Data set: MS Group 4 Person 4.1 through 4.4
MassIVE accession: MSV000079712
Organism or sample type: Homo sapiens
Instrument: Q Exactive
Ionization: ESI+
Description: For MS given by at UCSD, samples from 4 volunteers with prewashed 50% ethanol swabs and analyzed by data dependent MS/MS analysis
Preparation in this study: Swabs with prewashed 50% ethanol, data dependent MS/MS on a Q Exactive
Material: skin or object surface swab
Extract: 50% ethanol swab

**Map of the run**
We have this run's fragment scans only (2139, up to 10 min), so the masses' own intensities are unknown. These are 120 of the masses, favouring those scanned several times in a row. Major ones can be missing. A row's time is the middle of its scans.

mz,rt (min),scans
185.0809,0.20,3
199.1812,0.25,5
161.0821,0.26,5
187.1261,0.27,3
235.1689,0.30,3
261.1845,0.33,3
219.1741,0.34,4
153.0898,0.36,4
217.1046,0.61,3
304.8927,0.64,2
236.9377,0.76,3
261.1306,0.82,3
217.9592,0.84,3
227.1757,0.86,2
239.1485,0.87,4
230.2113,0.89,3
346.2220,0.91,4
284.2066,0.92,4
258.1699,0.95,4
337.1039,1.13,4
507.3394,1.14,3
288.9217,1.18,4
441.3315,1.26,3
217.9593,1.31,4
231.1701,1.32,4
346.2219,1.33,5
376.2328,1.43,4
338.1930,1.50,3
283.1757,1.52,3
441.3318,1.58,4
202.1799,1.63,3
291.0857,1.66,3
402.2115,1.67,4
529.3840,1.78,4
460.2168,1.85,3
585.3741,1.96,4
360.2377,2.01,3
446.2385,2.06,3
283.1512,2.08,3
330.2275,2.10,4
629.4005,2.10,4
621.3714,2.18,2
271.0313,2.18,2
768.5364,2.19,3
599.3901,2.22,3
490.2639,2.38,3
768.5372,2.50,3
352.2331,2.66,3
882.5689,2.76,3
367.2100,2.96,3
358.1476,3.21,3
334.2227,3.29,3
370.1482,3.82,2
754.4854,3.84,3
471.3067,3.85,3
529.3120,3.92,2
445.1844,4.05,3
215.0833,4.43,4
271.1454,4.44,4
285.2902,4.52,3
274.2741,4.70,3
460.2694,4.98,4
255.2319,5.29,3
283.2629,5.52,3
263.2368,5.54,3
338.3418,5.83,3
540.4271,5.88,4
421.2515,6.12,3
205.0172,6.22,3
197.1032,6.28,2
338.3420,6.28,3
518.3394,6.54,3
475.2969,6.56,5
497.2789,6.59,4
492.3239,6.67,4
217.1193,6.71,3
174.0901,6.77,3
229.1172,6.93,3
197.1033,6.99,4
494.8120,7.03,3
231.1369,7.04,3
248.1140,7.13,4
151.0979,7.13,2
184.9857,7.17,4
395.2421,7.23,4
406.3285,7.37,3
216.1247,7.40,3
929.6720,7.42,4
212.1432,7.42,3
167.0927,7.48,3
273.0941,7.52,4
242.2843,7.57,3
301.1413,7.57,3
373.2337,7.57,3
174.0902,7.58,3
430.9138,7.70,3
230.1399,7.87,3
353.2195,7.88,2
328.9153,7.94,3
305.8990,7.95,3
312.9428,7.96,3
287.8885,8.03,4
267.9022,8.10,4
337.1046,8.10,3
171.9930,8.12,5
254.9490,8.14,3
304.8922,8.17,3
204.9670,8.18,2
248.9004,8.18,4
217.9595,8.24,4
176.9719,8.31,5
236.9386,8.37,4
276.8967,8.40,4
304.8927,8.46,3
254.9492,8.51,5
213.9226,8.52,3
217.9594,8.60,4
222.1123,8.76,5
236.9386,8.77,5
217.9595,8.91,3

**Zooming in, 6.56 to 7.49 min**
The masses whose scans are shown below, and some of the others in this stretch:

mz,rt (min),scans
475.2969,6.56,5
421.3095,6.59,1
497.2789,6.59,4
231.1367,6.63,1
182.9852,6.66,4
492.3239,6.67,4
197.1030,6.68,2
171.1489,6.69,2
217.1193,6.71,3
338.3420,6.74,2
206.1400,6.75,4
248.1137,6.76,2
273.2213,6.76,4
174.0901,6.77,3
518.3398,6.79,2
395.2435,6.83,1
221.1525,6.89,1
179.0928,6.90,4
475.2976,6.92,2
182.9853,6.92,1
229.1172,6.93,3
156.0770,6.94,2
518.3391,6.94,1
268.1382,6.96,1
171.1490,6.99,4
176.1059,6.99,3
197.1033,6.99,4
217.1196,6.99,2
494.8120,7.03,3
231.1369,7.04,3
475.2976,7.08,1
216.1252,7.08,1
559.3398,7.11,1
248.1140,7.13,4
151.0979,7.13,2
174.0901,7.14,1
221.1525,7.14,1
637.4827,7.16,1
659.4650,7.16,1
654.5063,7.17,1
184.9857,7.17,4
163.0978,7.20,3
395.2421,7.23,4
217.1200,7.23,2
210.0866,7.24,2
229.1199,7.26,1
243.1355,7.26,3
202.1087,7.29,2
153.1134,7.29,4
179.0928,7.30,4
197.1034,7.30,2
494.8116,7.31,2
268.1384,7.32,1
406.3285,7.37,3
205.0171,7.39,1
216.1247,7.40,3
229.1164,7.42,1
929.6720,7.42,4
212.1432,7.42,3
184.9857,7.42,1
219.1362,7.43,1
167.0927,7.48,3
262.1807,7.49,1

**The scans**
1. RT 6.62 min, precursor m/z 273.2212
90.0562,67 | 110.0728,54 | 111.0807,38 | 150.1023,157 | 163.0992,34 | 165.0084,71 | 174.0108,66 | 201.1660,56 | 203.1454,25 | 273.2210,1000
Best ion formula, uncertain: C19H29O+. This scan alone may not settle the call.

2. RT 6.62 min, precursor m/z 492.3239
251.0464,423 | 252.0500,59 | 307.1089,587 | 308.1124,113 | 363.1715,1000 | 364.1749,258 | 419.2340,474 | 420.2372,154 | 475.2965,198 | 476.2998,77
Tentatively bis(2,4-ditert-butylphenyl) hydrogen phosphate, CC(C)(C)c1ccc(OP(=O)(O)Oc2ccc(C(C)(C)C)cc2C(C)(C)C)c(C(C)(C)C)c1 (C28H43O4P, [M+NH4]+).
Candidates for C28H43O4P [M+NH4]+, with the chance of each: bis(2,4-ditert-butylphenyl) hydrogen phosphate, CC(C)(C)c1ccc(OP(=O)(O)Oc2ccc(C(C)(C)C)cc2C(C)(C)C)c(C(C)(C)C)c1 0.64; bis(2,6-ditert-butylphenyl) hydrogen phosphate, CC(C)(C)c1cccc(C(C)(C)C)c1OP(=O)(O)Oc1c(C(C)(C)C)cccc1C(C)(C)C 0.04; bis(3,5-ditert-butylphenyl) hydrogen phosphate, CC(C)(C)c1cc(OP(=O)(O)Oc2cc(C(C)(C)C)cc(C(C)(C)C)c2)cc(C(C)(C)C)c1 0.03; not listed 0.29
Peaks: 251.0464 C12H12O4P+; 363.1715 C20H28O4P+ loss of C8H19N; 419.2340 C24H36O4P+ loss of C4H11N

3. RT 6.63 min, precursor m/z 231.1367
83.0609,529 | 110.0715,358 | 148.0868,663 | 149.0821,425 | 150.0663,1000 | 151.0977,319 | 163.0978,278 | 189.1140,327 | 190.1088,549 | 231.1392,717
Fragments with one fitting formula: 163.0978 C8H11N4+, 148.0868 C8H10N3+, 110.0715 C5H8N3+, 83.0609 C4H7N2+. Often a marker: 110.0715 (histidine immonium); isomers are possible.

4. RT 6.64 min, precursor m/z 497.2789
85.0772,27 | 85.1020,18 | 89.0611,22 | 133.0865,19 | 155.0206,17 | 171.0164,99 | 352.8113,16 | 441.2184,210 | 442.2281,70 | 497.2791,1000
Elutes with scan 2, and the two masses fit one molecule, C28H43O4P, as [M+NH4]+ there and [M+Na]+ here. That would make the ion C28H43NaO4P+.

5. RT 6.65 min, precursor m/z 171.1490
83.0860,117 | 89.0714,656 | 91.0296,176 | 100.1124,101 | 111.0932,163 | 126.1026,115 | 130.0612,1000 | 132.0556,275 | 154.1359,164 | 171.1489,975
Best ion formula, uncertain: C9H19N2O+. The call may need more than this one scan.

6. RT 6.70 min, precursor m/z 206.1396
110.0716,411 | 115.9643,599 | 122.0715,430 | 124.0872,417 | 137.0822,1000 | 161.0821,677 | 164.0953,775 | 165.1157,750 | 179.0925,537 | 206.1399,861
Best ion formula, uncertain: C10H16N5+.

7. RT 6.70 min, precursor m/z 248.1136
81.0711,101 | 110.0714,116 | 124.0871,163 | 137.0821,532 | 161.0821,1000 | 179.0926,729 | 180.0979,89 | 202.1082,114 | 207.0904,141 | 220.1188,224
Precursor loses CO to 220.1188, CH2O2 to 202.1082. Fragments with one fitting formula: 137.0821 C6H9N4+, 124.0871 C6H10N3+, 110.0714 C5H8N3+. Tentative formulas, best first: C11H14N5O2+ 0.31.

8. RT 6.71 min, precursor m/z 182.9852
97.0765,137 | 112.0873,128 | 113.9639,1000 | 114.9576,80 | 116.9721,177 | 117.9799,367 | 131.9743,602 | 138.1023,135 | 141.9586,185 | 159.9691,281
Reads as inorganic or metal-containing ion.

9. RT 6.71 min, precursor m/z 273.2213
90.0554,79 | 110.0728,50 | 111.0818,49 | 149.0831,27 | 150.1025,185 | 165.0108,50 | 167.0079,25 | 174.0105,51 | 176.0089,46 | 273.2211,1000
Best ion formula, uncertain: C19H29O+. The call may need more than this one scan.

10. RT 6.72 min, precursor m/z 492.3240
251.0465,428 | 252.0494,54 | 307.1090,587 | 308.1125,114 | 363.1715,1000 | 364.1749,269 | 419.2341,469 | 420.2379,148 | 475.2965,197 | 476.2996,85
The ion is C28H47NO4P+.

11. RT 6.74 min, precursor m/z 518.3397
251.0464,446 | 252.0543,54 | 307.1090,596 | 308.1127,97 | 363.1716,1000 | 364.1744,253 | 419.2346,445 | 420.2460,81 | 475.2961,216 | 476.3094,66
Best ion formula, uncertain: C30H49NO4P+.
Peaks: 307.1090 C16H20O4P+; 363.1716 C20H28O4P+ loss of C10H21N; 419.2346 C24H36O4P+ loss of C6H13N

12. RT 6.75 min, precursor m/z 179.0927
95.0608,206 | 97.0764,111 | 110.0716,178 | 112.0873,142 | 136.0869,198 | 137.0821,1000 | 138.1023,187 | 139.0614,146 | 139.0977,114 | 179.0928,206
Ion C8H11N4O+, likely [M+H]+ of C8H10N4O; structure open.
Peaks: 95.0608 C5H7N2+ loss of C3H4N2O; 97.0764 C5H9N2+ loss of C3H2N2O; 110.0716 C5H8N3+ loss of C3H3NO; 112.0873 C5H10N3+ loss of C3HNO; 136.0869 C7H10N3+ loss of HNCO; 137.0821 C6H9N4+ loss of C2H2O; 139.0614 C5H7N4O+ loss of C3H4; 179.0928 precursor

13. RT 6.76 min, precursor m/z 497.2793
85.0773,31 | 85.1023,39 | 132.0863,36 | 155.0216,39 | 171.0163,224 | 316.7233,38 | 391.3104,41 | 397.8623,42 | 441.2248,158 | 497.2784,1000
Appears at about the same time as scan 2, and the two masses fit one molecule, C28H43O4P, as [M+NH4]+ there and [M+Na]+ here. The ion is then C28H43NaO4P+.

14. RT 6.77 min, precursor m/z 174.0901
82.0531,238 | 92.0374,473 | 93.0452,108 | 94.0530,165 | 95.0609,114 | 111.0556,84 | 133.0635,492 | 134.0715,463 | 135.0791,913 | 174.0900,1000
Fragments with one fitting formula: 134.0715 C7H8N3+, 95.0609 C5H7N2+.

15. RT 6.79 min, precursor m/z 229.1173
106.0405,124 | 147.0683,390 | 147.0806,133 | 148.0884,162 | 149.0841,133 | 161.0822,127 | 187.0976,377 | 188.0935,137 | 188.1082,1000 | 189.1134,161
Fragments with one fitting formula: 161.0822 C8H9N4+, 106.0405 C5H4N3+.

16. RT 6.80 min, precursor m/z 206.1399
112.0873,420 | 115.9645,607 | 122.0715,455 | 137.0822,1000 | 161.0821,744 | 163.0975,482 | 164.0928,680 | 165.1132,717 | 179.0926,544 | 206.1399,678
Best ion formula, uncertain: C10H16N5+.
Peaks: 112.0873 C5H10N3+ loss of C5H6N2; 122.0715 C6H8N3+ loss of C4H8N2; 137.0822 C6H9N4+ loss of C4H7N; 161.0821 C8H9N4+ loss of C2H7N; 163.0975 C8H11N4+ loss of C2H5N; 164.0928 C7H10N5+ loss of C3H6; 165.1132 C8H13N4+ loss of C2H3N; 206.1399 precursor

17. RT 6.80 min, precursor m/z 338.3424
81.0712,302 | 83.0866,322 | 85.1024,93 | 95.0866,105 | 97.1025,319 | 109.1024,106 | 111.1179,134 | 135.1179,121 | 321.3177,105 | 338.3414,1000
Best ion formula, uncertain: C22H44NO+. This scan alone may not settle the call.

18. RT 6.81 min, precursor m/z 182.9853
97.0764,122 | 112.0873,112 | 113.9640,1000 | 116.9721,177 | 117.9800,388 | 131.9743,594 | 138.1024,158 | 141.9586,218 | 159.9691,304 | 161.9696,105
Reads as inorganic or metal-containing ion.

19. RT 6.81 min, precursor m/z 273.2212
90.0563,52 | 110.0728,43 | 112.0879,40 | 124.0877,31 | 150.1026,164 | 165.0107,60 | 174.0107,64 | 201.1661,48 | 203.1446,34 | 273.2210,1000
Best ion formula, uncertain: C19H29O+. The call may need more than this one scan.

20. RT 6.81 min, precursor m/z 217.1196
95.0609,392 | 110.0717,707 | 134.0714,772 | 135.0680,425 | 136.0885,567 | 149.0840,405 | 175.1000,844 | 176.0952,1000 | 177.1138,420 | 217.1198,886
Best ion formula, uncertain: C10H13N6+. The call may need more than this one scan.

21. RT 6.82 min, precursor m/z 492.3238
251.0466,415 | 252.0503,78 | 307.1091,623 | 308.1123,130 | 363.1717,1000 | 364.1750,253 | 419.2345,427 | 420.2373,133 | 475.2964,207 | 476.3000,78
Tentatively bis(2,4-ditert-butylphenyl) hydrogen phosphate, CC(C)(C)c1ccc(OP(=O)(O)Oc2ccc(C(C)(C)C)cc2C(C)(C)C)c(C(C)(C)C)c1 (C28H43O4P, [M+NH4]+). Class: Organic phosphoric acids and derivatives.
Candidates for C28H43O4P [M+NH4]+, with the chance of each: bis(2,4-ditert-butylphenyl) hydrogen phosphate, CC(C)(C)c1ccc(OP(=O)(O)Oc2ccc(C(C)(C)C)cc2C(C)(C)C)c(C(C)(C)C)c1 0.63; bis(2,6-ditert-butylphenyl) hydrogen phosphate, CC(C)(C)c1cccc(C(C)(C)C)c1OP(=O)(O)Oc1c(C(C)(C)C)cccc1C(C)(C)C 0.04; bis(3,5-ditert-butylphenyl) hydrogen phosphate, CC(C)(C)c1cc(OP(=O)(O)Oc2cc(C(C)(C)C)cc(C(C)(C)C)c2)cc(C(C)(C)C)c1 0.03; not listed 0.30
Peaks: 251.0466 C12H12O4P+; 307.1091 C16H20O4P+ loss of C12H27N; 363.1717 C20H28O4P+ loss of C8H19N; 419.2345 C24H36O4P+ loss of C4H11N

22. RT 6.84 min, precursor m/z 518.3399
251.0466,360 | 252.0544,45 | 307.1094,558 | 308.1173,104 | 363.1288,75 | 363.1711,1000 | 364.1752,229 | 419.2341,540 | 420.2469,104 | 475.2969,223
Best ion formula, uncertain: C30H49NO4P+.
Candidates for C30H45O4P [M+NH4]+, with the chance of each: C=COP(=O)(Oc1ccc(C(C)(C)C)cc1C(C)(C)C)Oc1ccc(C(C)(C)C)cc1C(C)(C)C (in silico) 0.18; not listed 0.82
Peaks: 251.0466 C12H12O4P+; 307.1094 C16H20O4P+; 308.1173 C16H21O4P+•; 419.2341 C24H36O4P+ loss of C6H13N; 475.2969 C28H44O4P+ loss of C2H5N

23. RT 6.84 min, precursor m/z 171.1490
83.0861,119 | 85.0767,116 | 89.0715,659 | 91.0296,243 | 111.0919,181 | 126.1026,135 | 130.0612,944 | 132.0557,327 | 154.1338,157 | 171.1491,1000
Best ion formula, uncertain: C9H19N2O+. The call may need more than this one scan.

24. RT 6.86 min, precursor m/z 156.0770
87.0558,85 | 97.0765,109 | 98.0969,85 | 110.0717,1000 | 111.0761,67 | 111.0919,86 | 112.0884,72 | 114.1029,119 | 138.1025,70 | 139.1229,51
Tentatively histidine, NC(Cc1c[nH]cn1)C(=O)O (C6H9N3O2, [M+H]+).
Candidates for C6H9N3O2 [M+H]+, with the chance of each: histidine, NC(Cc1c[nH]cn1)C(=O)O 0.54; not listed 0.46
Peaks: 87.0558 C3H7N2O+ loss of C3H3NO; 97.0765 C5H9N2+ loss of CHNO2; 110.0717 C5H8N3+ loss of CH2O2

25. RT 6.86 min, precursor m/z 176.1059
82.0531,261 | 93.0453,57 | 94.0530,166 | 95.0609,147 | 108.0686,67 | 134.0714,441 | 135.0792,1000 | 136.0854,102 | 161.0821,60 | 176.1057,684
Fragments with one fitting formula: 134.0714 C7H8N3+.

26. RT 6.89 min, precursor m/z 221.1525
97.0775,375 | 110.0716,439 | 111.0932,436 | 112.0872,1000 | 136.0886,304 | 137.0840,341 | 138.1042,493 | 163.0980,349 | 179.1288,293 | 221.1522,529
Fragments with one fitting formula: 163.0980 C8H11N4+, 112.0872 C5H10N3+, 110.0716 C5H8N3+. Often a marker: 110.0716 (histidine immonium); isomers are possible.

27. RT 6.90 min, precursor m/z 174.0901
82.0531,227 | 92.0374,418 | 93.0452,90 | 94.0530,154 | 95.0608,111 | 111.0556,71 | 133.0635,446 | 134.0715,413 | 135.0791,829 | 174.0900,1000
Fragments with one fitting formula: 134.0715 C7H8N3+.

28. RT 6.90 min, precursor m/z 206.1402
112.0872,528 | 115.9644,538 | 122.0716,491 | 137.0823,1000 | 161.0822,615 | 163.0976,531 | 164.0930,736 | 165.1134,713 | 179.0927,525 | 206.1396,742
Best ion formula, uncertain: C10H16N5+.
Peaks: 112.0872 C5H10N3+ loss of C5H6N2; 122.0716 C6H8N3+ loss of C4H8N2; 137.0823 C6H9N4+ loss of C4H7N; 161.0822 C8H9N4+ loss of C2H7N; 163.0976 C8H11N4+ loss of C2H5N; 164.0930 C7H10N5+ loss of C3H6; 165.1134 C8H13N4+ loss of C2H3N; 206.1396 precursor

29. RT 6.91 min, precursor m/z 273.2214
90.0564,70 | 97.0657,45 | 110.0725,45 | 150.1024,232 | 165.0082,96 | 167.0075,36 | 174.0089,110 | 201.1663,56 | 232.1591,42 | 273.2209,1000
Best ion formula, uncertain: C19H29O+. The call may need more than this one scan.

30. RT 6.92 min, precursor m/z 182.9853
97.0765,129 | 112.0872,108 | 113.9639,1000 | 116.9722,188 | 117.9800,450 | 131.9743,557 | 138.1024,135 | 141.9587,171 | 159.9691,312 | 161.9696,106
Reads as inorganic or metal-containing ion.

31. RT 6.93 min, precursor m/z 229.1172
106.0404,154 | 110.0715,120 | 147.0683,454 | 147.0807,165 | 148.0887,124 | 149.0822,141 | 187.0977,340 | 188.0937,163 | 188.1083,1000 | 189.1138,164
Fragments with one fitting formula: 149.0822 C7H9N4+, 110.0715 C5H8N3+, 106.0404 C5H4N3+.

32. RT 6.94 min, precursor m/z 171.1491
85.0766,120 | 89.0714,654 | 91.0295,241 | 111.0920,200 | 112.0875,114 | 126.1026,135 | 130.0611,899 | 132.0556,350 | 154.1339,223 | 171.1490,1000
Best ion formula, uncertain: C9H19N2O+. The call may need more than this one scan.

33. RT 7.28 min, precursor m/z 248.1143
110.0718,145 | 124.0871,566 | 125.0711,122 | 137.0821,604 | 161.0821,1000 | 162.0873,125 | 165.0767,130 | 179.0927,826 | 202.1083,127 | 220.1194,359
Best ion formula, uncertain: C11H14N5O2+.
Peaks: 110.0718 C5H8N3+ loss of C6H6N2O2; 124.0871 C6H10N3+ loss of C5H4N2O2; 125.0711 C6H9N2O+ loss of C5H5N3O; 137.0821 C6H9N4+ loss of C5H5NO2; 161.0821 C8H9N4+ loss of C3H5NO2; 165.0767 C7H9N4O+ loss of C4H5NO; 179.0927 C8H11N4O+ loss of C3H3NO; 202.1083 C10H12N5+ loss of CH2O2; 220.1194 C10H14N5O+ loss of CO

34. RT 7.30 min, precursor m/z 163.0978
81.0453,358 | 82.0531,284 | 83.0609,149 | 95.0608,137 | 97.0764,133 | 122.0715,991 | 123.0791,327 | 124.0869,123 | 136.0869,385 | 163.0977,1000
The ion is C8H11N4+.
Peaks: 81.0453 C4H5N2+ loss of C4H6N2; 83.0609 C4H7N2+ loss of C4H4N2; 95.0608 C5H7N2+ loss of C3H4N2; 97.0764 C5H9N2+ loss of C3H2N2; 122.0715 C6H8N3+ loss of C2H3N; 123.0791 C6H9N3+•; 124.0869 C6H10N3+ loss of C2HN; 136.0869 C7H10N3+ loss of HCN; 163.0977 precursor

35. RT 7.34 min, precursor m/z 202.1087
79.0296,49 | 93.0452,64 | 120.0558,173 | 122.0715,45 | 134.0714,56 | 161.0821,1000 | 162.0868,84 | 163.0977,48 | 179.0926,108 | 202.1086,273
The ion is C10H12N5+.
Peaks: 79.0296 C4H3N2+ loss of C6H9N3; 93.0452 C5H5N2+ loss of C5H7N3; 120.0558 C6H6N3+ loss of C4H6N2; 122.0715 C6H8N3+ loss of C4H4N2; 134.0714 C7H8N3+ loss of C3H4N2; 161.0821 C8H9N4+ loss of C2H3N; 163.0977 C8H11N4+ loss of C2HN; 202.1086 precursor

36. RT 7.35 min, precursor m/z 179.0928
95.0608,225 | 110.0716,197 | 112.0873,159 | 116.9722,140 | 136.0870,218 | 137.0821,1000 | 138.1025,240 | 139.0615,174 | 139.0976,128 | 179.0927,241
The ion is C8H11N4O+.
Peaks: 95.0608 C5H7N2+ loss of C3H4N2O; 110.0716 C5H8N3+ loss of C3H3NO; 112.0873 C5H10N3+ loss of C3HNO; 136.0870 C7H10N3+ loss of HNCO; 137.0821 C6H9N4+ loss of C2H2O; 139.0615 C5H7N4O+ loss of C3H4; 179.0927 precursor

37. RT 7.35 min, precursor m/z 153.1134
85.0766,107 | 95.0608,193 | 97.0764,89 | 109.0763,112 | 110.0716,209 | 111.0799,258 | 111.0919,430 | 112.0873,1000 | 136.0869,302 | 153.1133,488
The ion is C7H13N4+.
Peaks: 85.0766 C4H9N2+ loss of C3H4N2; 95.0608 C5H7N2+ loss of C2H6N2; 97.0764 C5H9N2+ loss of C2H4N2; 109.0763 C6H9N2+ loss of CH4N2; 110.0716 C5H8N3+ loss of C2H5N; 111.0919 C6H11N2+ loss of CH2N2; 112.0873 C5H10N3+ loss of C2H3N; 136.0869 C7H10N3+ loss of NH3; 153.1133 precursor

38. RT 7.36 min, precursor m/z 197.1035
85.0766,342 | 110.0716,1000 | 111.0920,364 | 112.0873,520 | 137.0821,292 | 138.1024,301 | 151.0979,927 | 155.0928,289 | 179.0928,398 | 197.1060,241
Ion C8H13N4O2+, likely [M+H]+ of C8H12N4O2; structure open.
Candidates for C8H12N4O2 [M+H]+, with the chance of each: 2-acetamido-3-(1H-imidazol-5-yl)propanamide, CC(=O)NC(Cc1cnc[nH]1)C(N)=O 0.09; N-acetyl-2-amino-3-(1H-imidazol-5-yl)propanamide, CC(=O)NC(=O)C(N)Cc1cnc[nH]1 0.06; CC(=N)NC(Cc1cnc[nH]1)C(=O)O (in silico) 0.03; not listed 0.82
Peaks: 85.0766 C4H9N2+ loss of C4H4N2O2; 110.0716 C5H8N3+ loss of C3H5NO2; 111.0920 C6H11N2+ loss of C2H2N2O2; 112.0873 C5H10N3+ loss of C3H3NO2; 137.0821 C6H9N4+ loss of C2H4O2; 138.1024 C7H12N3+ loss of CHNO2; 151.0979 C7H11N4+ loss of CH2O2; 155.0928 C6H11N4O+ loss of C2H2O; 179.0928 C8H11N4O+ loss of H2O; 197.1060 precursor

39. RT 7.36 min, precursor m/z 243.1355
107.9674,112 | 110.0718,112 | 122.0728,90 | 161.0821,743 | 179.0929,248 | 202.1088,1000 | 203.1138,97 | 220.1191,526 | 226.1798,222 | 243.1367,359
The ion is C12H15N6+. Another ion of the same compound would help confirm this.
Peaks: 110.0718 C5H8N3+ loss of C7H7N3; 161.0821 C8H9N4+ loss of C4H6N2; 202.1088 C10H12N5+ loss of C2H3N; 243.1367 precursor

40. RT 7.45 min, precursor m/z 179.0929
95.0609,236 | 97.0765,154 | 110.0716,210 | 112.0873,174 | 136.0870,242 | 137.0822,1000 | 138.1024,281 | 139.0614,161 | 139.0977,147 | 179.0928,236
The ion is C8H11N4O+.
Peaks: 95.0609 C5H7N2+ loss of C3H4N2O; 97.0765 C5H9N2+ loss of C3H2N2O; 110.0716 C5H8N3+ loss of C3H3NO; 112.0873 C5H10N3+ loss of C3HNO; 136.0870 C7H10N3+ loss of HNCO; 137.0822 C6H9N4+ loss of C2H2O; 139.0614 C5H7N4O+ loss of C3H4; 179.0928 precursor

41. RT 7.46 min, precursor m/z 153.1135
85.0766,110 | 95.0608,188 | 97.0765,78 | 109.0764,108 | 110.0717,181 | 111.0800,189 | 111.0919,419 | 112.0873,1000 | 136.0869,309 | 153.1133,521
The ion is C7H13N4+.
Peaks: 85.0766 C4H9N2+ loss of C3H4N2; 95.0608 C5H7N2+ loss of C2H6N2; 97.0765 C5H9N2+ loss of C2H4N2; 109.0764 C6H9N2+ loss of CH4N2; 110.0717 C5H8N3+ loss of C2H5N; 111.0919 C6H11N2+ loss of CH2N2; 112.0873 C5H10N3+ loss of C2H3N; 136.0869 C7H10N3+ loss of NH3; 153.1133 precursor

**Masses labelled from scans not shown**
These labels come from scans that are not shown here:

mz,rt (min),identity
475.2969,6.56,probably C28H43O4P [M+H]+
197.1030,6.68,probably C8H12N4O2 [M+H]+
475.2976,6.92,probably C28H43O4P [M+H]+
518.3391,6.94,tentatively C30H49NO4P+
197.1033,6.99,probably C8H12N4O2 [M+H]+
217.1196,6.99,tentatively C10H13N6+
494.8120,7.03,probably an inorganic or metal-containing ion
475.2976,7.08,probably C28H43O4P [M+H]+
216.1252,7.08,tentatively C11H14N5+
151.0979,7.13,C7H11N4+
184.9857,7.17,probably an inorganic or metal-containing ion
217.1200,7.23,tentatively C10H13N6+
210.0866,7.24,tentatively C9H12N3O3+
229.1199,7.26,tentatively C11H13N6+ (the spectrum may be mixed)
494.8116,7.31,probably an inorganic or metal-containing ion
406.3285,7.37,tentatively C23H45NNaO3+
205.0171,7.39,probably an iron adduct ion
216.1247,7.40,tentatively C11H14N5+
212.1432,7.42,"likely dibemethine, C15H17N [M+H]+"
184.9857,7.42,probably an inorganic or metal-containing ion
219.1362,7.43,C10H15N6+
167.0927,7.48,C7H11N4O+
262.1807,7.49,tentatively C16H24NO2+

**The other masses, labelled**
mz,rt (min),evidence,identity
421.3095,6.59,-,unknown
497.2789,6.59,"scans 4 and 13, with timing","probably [M+Na]+ of the molecule that gives 492.3239 (C28H43O4P), usually a lab contaminant"
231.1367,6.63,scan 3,unknown
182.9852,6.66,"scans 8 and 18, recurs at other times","probably an inorganic or metal-containing ion (perhaps background, or a peak's tail)"
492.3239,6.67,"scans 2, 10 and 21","tentatively bis(2,4-ditert-butylphenyl) hydrogen phosphate, C28H43O4P [M+NH4]+, usually a lab contaminant"
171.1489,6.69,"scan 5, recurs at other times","tentatively C9H19N2O+ (perhaps background, or a peak's tail)"
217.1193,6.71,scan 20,tentatively C10H13N6+
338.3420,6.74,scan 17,tentatively C22H44NO+
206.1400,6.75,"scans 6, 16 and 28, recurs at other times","tentatively C10H16N5+ (perhaps background, or a peak's tail)"
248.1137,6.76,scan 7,unknown
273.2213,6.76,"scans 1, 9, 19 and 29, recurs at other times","tentatively C19H29O+ (perhaps background, or a peak's tail)"
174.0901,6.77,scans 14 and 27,unknown
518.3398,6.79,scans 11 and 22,tentatively C30H49NO4P+
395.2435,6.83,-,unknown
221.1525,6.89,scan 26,unknown
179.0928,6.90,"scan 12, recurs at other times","probably C8H10N4O [M+H]+ (perhaps background, or a peak's tail)"
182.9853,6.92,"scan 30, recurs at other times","probably an inorganic or metal-containing ion (perhaps background, or a peak's tail)"
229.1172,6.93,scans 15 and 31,unknown
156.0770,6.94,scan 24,"tentatively histidine, C6H9N3O2 [M+H]+"
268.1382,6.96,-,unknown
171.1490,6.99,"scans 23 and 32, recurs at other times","tentatively C9H19N2O+ (perhaps background, or a peak's tail)"
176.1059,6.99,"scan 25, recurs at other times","unknown (perhaps background, or a peak's tail)"
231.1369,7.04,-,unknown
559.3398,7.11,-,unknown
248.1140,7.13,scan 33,tentatively C11H14N5O2+
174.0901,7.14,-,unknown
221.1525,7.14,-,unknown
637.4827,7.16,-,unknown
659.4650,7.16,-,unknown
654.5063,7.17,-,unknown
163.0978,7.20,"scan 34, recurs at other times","C8H11N4+ (perhaps background, or a peak's tail)"
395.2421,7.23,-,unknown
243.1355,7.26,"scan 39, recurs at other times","probably C12H15N6+ (perhaps background, or a peak's tail)"
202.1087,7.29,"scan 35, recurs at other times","C10H12N5+ (perhaps background, or a peak's tail)"
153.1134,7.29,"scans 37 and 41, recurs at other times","C7H13N4+ (perhaps background, or a peak's tail)"
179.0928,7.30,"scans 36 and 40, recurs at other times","C8H11N4O+ (perhaps background, or a peak's tail)"
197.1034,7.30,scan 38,probably C8H12N4O2 [M+H]+
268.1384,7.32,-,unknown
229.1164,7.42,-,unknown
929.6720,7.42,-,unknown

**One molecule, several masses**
- At 6.67 min, 2 masses probably come from one molecule, tentatively bis(2,4-ditert-butylphenyl) hydrogen phosphate (C28H43O4P), usually a lab contaminant: 492.3239 [M+NH4]+ and 497.2789 [M+Na]+.